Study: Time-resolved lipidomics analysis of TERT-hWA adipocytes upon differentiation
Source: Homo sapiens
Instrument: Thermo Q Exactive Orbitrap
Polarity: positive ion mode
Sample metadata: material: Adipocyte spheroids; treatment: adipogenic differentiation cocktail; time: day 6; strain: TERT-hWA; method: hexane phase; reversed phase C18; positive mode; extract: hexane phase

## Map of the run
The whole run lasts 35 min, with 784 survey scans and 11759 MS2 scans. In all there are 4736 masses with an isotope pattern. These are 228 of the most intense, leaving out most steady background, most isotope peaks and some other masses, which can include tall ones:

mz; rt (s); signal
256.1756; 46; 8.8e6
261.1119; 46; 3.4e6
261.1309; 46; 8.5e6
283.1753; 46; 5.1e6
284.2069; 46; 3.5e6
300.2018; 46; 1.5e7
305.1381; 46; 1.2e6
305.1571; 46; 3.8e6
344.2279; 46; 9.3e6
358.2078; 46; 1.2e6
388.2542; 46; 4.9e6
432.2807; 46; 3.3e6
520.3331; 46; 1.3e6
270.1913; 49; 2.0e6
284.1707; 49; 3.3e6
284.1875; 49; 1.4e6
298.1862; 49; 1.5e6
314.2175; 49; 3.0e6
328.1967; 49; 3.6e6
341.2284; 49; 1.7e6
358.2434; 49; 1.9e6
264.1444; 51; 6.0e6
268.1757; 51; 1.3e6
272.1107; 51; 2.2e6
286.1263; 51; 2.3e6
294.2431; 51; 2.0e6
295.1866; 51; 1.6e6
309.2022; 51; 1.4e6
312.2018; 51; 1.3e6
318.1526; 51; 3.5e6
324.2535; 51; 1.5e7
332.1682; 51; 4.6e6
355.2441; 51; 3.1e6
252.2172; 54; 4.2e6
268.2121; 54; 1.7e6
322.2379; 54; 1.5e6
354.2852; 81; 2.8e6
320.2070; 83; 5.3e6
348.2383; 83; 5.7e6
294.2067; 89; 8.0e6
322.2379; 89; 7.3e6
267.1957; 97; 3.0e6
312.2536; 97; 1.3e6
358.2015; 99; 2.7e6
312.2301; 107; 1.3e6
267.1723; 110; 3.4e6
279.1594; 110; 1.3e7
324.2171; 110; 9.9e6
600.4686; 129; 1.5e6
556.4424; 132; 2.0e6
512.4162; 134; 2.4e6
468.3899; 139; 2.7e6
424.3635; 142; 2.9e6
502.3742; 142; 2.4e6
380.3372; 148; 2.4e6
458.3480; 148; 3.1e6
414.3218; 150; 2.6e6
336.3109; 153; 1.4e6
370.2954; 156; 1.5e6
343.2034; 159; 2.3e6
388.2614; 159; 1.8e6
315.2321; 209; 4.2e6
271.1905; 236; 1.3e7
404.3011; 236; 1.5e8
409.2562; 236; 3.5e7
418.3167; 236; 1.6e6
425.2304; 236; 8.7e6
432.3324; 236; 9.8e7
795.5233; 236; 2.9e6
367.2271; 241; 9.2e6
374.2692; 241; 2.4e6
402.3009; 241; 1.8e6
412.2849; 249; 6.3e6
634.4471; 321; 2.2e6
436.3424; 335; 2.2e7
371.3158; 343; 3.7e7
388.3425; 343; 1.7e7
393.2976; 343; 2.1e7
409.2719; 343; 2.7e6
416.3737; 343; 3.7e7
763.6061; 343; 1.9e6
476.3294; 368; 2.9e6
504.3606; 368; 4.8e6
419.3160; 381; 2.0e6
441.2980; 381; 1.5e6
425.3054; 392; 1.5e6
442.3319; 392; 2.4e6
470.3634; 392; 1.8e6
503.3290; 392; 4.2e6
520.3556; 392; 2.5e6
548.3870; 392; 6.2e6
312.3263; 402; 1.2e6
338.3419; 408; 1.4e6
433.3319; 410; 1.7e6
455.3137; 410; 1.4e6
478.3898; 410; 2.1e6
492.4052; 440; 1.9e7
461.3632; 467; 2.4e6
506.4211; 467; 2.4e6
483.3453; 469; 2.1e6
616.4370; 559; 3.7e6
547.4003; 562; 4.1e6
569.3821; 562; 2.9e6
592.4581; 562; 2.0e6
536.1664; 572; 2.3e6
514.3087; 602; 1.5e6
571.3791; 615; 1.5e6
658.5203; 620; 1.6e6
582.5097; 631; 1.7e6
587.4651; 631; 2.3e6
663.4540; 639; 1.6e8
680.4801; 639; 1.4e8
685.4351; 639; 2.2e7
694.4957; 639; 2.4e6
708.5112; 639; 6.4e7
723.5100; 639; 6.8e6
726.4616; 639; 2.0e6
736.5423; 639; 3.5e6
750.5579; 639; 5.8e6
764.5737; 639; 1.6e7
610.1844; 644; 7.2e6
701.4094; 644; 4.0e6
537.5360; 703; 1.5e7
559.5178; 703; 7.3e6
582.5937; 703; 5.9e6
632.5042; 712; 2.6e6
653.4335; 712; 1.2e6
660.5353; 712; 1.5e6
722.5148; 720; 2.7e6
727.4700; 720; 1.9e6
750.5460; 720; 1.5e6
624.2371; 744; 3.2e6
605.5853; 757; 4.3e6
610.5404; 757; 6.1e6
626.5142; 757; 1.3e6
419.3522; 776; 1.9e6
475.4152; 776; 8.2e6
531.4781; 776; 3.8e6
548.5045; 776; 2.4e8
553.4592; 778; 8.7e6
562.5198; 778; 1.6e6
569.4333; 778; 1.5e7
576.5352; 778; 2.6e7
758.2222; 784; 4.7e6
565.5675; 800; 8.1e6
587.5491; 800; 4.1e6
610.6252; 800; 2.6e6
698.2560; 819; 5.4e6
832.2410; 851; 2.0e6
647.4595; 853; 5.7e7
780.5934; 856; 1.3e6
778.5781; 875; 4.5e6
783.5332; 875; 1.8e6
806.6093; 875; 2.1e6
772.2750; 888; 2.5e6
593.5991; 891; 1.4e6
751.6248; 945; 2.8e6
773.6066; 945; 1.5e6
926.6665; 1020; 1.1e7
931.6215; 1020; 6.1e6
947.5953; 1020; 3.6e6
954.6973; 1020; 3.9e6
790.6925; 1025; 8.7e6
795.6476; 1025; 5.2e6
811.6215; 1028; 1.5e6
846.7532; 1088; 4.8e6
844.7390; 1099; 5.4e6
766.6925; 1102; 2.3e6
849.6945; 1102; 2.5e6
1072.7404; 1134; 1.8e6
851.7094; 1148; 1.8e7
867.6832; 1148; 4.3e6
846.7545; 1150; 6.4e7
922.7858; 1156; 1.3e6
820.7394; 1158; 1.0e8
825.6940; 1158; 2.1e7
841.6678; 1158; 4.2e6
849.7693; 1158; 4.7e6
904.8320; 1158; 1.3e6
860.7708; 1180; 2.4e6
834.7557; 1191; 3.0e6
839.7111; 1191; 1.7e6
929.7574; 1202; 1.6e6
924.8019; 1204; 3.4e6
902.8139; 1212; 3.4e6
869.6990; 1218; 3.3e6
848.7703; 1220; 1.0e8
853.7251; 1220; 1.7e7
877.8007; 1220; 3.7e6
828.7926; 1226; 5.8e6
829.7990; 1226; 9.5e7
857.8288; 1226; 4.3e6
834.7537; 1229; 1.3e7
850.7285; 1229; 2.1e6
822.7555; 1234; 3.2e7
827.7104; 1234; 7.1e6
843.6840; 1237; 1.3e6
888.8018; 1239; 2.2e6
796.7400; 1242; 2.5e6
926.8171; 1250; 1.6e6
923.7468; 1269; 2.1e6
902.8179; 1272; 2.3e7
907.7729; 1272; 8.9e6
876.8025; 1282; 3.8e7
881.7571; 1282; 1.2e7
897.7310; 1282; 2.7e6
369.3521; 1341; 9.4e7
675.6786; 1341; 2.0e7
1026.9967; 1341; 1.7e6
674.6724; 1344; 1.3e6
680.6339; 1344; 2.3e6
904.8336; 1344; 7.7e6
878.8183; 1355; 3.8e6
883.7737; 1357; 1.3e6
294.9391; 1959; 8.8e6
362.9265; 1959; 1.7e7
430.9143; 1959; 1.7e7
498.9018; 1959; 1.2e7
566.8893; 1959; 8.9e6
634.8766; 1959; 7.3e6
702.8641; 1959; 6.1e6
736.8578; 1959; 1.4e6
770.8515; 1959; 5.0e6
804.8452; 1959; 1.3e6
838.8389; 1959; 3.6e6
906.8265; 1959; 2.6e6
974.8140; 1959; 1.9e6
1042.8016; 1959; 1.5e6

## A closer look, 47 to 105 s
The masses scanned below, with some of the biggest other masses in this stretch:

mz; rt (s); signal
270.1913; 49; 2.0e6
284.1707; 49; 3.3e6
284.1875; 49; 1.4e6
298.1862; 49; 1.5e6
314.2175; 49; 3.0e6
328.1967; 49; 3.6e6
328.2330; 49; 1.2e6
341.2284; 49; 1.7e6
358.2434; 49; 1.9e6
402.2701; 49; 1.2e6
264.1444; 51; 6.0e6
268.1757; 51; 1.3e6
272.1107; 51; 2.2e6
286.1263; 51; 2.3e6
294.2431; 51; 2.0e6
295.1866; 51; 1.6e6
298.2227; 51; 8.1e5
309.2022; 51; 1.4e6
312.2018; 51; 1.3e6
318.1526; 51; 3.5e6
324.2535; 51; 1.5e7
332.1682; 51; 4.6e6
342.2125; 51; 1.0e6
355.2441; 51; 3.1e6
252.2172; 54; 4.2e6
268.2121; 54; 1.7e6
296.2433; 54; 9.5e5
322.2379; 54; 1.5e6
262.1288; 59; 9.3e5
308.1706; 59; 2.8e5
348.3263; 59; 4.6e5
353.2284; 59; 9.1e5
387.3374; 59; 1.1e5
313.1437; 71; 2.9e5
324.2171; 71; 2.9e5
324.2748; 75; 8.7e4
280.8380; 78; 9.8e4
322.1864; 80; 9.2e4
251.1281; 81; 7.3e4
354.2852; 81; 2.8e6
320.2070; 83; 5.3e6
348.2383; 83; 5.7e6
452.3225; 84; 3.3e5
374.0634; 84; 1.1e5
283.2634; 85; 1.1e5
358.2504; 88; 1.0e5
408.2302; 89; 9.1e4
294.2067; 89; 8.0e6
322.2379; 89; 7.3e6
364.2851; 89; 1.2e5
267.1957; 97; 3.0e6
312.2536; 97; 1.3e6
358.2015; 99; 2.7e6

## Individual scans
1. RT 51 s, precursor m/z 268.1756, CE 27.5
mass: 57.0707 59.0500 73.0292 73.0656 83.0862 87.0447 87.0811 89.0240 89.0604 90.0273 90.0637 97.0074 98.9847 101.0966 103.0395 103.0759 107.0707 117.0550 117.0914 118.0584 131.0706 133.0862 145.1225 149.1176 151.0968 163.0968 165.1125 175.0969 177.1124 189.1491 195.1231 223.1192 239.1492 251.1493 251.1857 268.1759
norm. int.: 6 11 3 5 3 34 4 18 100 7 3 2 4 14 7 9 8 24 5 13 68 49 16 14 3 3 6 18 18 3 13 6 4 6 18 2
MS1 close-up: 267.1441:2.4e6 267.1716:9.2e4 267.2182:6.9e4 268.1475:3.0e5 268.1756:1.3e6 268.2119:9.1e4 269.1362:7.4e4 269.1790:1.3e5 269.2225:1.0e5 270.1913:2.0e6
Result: Likely formula C11H22O6 ([M+NH4]+, ion C11H26NO6+).
Annotated peaks: 268.1759 precursor; 251.1493 C11H23O6+ loss of NH3; 223.1192 C9H19O6+ loss of C2H7N; 195.1231 C8H19O5+ loss of C3H7NO; 177.1124 C8H17O4+ loss of C3H9NO2; 175.0969 C8H15O4+; 165.1125 C7H17O4+; 149.1176 C7H17O3+; 145.1225 C8H17O2+; 133.0862 C6H13O3+; 131.0706 C6H11O3+; 117.0914 C6H13O2+; 117.0550 C5H9O3+; 107.0707 C4H11O3+; 103.0759 C5H11O2+; 103.0395 C4H7O3+; 101.0966 C6H13O+; 89.0604 C4H9O2+; 89.0240 C3H5O3+; 87.0447 C4H7O2+; 73.0656 C4H9O+; 59.0500 C3H7O+; 57.0707 C4H9+

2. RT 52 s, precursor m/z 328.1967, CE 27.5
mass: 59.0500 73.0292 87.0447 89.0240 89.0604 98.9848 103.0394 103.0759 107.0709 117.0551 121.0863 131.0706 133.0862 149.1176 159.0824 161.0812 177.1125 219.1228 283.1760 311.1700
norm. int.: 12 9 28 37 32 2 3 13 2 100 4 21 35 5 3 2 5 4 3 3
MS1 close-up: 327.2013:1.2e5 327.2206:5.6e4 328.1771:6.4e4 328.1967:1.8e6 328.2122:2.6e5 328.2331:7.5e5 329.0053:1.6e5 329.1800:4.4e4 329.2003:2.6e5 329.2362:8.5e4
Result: Tentatively COC(=O)COCCOCCOCCOCCOCCO (C13H26O8, [M+NH4]+).
Annotated peaks: 219.1228 C10H19O5+; 177.1125 C8H17O4+; 149.1176 C7H17O3+; 133.0862 C6H13O3+; 131.0706 C6H11O3+; 121.0863 C5H13O3+; 117.0551 C5H9O3+; 103.0759 C5H11O2+; 89.0604 C4H9O2+; 89.0240 C3H5O3+; 87.0447 C4H7O2+; 73.0292 C3H5O2+; 59.0500 C3H7O+
Ranked candidates for C13H26O8 [M+NH4]+: 0.69 COC(=O)COCCOCCOCCOCCOCCO; 0.31 other

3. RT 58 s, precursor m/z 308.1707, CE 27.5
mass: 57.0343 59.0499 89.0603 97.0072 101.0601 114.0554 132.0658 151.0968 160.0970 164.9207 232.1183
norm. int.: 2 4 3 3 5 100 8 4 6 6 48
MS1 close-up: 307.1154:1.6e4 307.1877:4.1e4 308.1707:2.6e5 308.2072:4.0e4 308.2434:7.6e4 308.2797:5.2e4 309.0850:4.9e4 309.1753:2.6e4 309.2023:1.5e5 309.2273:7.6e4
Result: Ion formula C13H26NO7+; adduct and structure open.
Annotated peaks: 232.1183 C10H18NO5+ loss of C3H8O2; 160.0970 C7H14NO3+; 132.0658 C5H10NO3+; 114.0554 C5H8NO2+; 101.0601 C5H9O2+; 59.0499 C3H7O+

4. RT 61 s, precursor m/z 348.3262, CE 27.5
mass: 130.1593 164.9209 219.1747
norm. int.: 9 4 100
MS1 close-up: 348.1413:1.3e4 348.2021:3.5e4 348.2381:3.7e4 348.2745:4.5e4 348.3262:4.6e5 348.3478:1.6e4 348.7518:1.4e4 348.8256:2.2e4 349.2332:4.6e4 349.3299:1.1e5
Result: Ion formula C23H42NO+; adduct and structure open.
Annotated peaks: 219.1747 C15H23O+; 130.1593 C8H20N+

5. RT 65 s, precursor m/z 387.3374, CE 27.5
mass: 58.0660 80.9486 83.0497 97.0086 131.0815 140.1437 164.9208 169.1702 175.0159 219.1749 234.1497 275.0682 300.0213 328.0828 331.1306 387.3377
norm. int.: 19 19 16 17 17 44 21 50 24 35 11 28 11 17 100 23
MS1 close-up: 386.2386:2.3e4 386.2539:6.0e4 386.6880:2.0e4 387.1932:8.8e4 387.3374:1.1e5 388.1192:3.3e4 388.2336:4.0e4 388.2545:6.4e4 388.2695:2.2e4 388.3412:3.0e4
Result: Low-mass fragments fit 169.1702 C10H21N2+, 140.1437 C9H18N+, 83.0497 C5H7O+. The spectrum may be mixed.

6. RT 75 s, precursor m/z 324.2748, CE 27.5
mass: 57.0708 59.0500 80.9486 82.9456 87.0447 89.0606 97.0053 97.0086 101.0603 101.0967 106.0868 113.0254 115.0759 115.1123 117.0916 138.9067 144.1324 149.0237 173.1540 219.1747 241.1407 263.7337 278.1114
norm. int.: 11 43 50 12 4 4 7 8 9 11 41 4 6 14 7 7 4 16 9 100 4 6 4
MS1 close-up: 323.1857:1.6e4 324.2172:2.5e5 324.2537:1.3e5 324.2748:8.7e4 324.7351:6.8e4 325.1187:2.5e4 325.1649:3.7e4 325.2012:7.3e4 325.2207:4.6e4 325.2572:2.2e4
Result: Ion formula C16H38NO5+; adduct and structure open. Some main peaks are unassigned, so the spectrum may be mixed. The spectrum may be mixed.

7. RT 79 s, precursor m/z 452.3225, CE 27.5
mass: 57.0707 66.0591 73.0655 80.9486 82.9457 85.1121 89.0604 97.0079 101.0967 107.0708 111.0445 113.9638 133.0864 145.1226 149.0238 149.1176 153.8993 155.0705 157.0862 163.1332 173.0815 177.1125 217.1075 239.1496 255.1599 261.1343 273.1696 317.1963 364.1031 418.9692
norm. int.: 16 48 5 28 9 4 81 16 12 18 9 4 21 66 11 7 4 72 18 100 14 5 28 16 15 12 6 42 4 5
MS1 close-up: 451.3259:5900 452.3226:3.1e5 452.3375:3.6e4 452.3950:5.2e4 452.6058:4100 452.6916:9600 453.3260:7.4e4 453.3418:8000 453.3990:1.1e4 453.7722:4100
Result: [M+NH4]+ of C22H42O8, probably Bis[2-(2-butoxyethoxy)ethyl] hexandioate, CCCCOCCOCCOC(=O)CCCCC(=O)OCCOCCOCCCC.
Annotated peaks: 239.1496 C10H23O6+; 217.1075 C10H17O5+; 177.1125 C8H17O4+; 173.0815 C8H13O4+; 163.1332 C8H19O3+; 157.0862 C8H13O3+; 155.0705 C8H11O3+; 149.1176 C7H17O3+; 149.0238 C8H5O3+; 145.1226 C8H17O2+; 133.0864 C6H13O3+; 111.0445 C6H7O2+; 107.0708 C4H11O3+; 101.0967 C6H13O+; 89.0604 C4H9O2+; 73.0655 C4H9O+; 57.0707 C4H9+
Ranked candidates for C22H42O8 [M+NH4]+: 0.70 Bis[2-(2-butoxyethoxy)ethyl] hexandioate, CCCCOCCOCCOC(=O)CCCCC(=O)OCCOCCOCCCC; 0.30 other

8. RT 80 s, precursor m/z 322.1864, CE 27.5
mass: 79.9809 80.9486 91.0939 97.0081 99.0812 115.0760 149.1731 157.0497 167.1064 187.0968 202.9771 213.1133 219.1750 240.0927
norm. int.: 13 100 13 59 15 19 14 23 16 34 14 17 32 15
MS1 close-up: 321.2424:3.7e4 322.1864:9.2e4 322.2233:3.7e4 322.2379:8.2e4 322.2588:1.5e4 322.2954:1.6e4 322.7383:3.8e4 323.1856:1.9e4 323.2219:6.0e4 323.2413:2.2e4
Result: Low-mass fragments fit 115.0760 C6H11O2+, 99.0812 C6H11O+. The spectrum may be mixed.

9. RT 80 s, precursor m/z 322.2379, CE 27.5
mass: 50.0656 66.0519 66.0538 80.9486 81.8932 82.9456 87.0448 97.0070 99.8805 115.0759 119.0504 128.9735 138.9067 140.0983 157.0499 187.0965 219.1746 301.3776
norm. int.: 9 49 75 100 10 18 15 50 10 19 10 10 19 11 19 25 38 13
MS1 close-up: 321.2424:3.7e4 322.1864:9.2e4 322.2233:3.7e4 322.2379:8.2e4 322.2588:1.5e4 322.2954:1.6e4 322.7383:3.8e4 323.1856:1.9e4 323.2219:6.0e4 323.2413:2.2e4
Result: Tentative composition C19H32NO3+. Some main peaks are unassigned, so the spectrum may be mixed. The spectrum may be mixed.

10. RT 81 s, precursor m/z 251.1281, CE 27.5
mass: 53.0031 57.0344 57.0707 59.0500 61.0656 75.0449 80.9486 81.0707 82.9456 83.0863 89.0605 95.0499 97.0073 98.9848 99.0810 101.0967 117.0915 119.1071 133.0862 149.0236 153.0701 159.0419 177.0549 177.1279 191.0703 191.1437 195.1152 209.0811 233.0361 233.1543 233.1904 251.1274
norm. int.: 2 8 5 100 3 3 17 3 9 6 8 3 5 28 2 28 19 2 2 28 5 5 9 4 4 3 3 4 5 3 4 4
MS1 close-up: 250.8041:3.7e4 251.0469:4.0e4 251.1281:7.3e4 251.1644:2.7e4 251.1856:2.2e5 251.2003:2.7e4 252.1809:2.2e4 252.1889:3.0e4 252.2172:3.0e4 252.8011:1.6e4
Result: Likely formula C14H18O4 ([M+H]+, ion C14H19O4+).
Annotated peaks: 251.1274 precursor; 177.0549 C10H9O3+ loss of C4H10O; 153.0701 C12H9+; 149.0236 C8H5O3+; 117.0915 C6H13O2+; 101.0967 C6H13O+; 83.0863 C6H11+; 59.0500 C3H7O+; 57.0707 C4H9+; 57.0344 C3H5O+

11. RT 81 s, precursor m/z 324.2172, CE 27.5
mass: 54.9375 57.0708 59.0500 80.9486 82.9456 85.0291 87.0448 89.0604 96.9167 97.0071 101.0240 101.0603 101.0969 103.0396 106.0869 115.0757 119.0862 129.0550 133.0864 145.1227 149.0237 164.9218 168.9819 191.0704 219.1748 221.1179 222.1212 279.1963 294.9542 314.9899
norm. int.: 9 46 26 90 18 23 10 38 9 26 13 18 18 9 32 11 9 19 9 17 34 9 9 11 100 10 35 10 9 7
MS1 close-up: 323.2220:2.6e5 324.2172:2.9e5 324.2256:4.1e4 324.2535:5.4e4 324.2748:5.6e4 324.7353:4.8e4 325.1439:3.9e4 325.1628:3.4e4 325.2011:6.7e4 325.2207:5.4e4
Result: Tentative composition C18H30NO4+.
Annotated peaks: 279.1963 C17H27O3+ loss of CH3NO; 221.1179 C13H17O3+; 219.1748 C15H23O+; 149.0237 C8H5O3+; 145.1227 C8H17O2+; 129.0550 C6H9O3+; 119.0862 C9H11+; 115.0757 C6H11O2+; 103.0396 C4H7O3+; 101.0969 C6H13O+; 101.0603 C5H9O2+; 101.0240 C4H5O3+; 87.0448 C4H7O2+; 85.0291 C4H5O2+; 59.0500 C3H7O+; 57.0708 C4H9+

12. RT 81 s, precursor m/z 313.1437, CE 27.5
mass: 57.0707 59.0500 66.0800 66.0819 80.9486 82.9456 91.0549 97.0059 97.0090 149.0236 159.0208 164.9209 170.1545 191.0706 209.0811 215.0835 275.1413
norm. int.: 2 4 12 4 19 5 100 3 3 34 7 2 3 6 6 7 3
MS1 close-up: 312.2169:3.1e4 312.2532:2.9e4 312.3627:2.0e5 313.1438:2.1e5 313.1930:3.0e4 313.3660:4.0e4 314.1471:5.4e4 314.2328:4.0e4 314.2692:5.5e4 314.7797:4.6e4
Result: Formula candidates: C19H21O4+, score 0.80. The first would be C19H20O4 as [M+H]+. If C19H21O4+: peaks explained: 209.0811 C11H13O4+, 191.0706 C11H11O3+, 149.0236 C8H5O3+, 91.0549 C7H7+, 59.0500 C3H7O+.

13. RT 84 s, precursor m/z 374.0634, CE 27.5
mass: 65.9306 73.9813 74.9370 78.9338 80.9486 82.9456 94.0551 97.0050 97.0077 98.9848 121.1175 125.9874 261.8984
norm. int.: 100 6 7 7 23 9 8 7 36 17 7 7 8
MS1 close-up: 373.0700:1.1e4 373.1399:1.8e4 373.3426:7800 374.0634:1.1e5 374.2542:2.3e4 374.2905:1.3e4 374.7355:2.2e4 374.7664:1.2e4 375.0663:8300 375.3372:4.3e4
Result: Likely inorganic or metal-containing ion.

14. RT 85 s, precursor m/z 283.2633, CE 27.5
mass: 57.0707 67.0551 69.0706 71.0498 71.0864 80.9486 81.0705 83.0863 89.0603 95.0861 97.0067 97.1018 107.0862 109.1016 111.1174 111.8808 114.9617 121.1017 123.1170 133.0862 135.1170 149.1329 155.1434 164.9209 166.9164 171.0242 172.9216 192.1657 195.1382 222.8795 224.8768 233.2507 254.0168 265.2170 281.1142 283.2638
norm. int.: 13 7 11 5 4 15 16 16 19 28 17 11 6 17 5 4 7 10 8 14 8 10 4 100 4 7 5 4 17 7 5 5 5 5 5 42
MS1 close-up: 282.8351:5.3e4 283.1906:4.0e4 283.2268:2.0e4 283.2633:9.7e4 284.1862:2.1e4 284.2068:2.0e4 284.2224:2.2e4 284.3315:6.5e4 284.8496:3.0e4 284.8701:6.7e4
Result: Likely formula C18H34O2 ([M+H]+, ion C18H35O2+). The spectrum may be mixed.

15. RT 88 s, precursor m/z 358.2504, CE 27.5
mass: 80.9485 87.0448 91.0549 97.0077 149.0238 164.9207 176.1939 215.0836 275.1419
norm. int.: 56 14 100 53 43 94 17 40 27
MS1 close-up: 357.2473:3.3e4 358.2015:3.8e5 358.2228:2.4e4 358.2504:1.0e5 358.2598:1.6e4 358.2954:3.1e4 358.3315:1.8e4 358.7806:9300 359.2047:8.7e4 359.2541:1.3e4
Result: Tentative composition C19H34NO5+. What was isolated is the M+2 isotope of that ion. The spectrum may be mixed.

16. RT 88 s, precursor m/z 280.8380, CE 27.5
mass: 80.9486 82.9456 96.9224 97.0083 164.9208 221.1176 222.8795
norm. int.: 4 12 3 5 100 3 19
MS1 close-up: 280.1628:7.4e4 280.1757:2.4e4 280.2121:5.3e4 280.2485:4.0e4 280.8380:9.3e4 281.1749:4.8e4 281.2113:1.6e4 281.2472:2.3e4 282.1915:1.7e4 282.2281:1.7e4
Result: Likely inorganic or metal-containing ion. The spectrum may be mixed.

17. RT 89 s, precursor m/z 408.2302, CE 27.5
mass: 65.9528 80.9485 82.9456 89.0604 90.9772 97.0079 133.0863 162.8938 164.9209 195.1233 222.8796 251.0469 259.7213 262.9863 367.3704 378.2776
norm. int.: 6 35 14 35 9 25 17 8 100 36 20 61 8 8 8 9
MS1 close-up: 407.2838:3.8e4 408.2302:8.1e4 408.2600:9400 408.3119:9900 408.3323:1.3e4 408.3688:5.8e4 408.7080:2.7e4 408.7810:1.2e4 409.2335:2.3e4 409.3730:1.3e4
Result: Low-mass fragments fit 133.0863 C6H13O3+, 89.0604 C4H9O2+. The spectrum may be mixed.

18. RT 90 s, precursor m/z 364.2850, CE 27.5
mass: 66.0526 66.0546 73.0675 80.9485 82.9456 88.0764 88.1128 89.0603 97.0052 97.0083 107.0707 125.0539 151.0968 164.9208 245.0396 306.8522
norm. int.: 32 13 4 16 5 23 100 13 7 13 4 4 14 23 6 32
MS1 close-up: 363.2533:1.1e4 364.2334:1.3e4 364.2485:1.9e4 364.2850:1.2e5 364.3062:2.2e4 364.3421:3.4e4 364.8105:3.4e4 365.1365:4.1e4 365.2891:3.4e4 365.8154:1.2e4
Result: Ion formula C22H38NO3+; adduct and structure open.

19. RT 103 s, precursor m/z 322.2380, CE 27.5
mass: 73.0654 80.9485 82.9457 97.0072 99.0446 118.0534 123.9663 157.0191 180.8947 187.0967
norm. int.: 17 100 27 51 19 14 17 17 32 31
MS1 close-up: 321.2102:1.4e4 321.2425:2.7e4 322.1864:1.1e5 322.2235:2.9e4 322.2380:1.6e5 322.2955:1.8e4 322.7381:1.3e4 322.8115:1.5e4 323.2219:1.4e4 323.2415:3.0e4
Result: Tentative composition C19H32NO3+. A better scan would help confirm this. Some main peaks are unassigned, so the spectrum may be mixed. The spectrum may be mixed.

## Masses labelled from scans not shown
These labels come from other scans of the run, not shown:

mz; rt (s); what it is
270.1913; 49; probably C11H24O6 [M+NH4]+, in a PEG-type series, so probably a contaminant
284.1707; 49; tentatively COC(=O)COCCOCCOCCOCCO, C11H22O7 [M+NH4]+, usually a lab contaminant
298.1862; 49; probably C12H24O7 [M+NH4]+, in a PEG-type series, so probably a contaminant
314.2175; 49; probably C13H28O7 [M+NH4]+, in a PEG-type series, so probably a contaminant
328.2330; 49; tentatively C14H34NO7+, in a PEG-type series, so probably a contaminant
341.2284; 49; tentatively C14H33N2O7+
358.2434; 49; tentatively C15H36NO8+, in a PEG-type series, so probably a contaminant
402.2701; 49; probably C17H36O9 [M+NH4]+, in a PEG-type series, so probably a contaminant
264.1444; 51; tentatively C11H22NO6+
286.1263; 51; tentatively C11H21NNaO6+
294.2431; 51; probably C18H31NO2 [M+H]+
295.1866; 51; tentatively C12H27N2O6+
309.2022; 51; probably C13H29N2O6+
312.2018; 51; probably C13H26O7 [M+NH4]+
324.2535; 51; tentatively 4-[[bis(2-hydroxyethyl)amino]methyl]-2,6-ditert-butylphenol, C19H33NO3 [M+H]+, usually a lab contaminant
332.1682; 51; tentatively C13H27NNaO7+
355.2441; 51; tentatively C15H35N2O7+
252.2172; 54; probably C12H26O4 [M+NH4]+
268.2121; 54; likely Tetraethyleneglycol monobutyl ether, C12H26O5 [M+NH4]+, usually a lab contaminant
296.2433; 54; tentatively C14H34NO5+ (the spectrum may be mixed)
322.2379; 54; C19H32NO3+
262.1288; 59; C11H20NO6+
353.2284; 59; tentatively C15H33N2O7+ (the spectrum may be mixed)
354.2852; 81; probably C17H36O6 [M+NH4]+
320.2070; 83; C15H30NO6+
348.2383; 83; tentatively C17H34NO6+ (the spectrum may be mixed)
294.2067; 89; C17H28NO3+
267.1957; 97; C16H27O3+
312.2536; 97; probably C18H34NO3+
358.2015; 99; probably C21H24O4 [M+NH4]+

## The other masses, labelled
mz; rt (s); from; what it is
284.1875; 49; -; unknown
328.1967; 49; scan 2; tentatively COC(=O)COCCOCCOCCOCCOCCO, C13H26O8 [M+NH4]+, usually a lab contaminant
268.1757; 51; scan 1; probably C11H22O6 [M+NH4]+
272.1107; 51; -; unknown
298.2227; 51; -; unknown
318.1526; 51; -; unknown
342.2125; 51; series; probably a PEG-type polymer or detergent, one of a series 44.026 Da apart in neutral mass
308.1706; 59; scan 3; C13H26NO7+
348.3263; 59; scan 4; C23H42NO+
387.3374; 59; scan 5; unknown
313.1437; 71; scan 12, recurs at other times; unknown (perhaps background, or a peak's tail)
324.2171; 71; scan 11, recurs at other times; tentatively C18H30NO4+ (perhaps background, or a peak's tail)
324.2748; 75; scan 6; probably C16H38NO5+ (the spectrum may be mixed)
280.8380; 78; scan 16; probably an inorganic or metal-containing ion
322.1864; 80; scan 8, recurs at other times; unknown (perhaps background, or a peak's tail)
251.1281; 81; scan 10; probably C14H18O4 [M+H]+
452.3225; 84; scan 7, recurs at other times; likely Bis[2-(2-butoxyethoxy)ethyl] hexandioate, C22H42O8 [M+NH4]+, usually a lab contaminant (perhaps background, or a peak's tail)
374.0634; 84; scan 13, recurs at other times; probably an inorganic or metal-containing ion (perhaps background, or a peak's tail)
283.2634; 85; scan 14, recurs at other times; probably C18H34O2 [M+H]+ (the spectrum may be mixed) (perhaps background, or a peak's tail)
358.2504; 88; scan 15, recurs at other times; perhaps an isotope peak of C19H34NO5+ (perhaps background, or a peak's tail)
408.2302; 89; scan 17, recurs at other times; unknown (perhaps background, or a peak's tail)
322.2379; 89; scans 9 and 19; tentatively C19H32NO3+ (the spectrum may be mixed)
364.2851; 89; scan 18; probably C22H38NO3+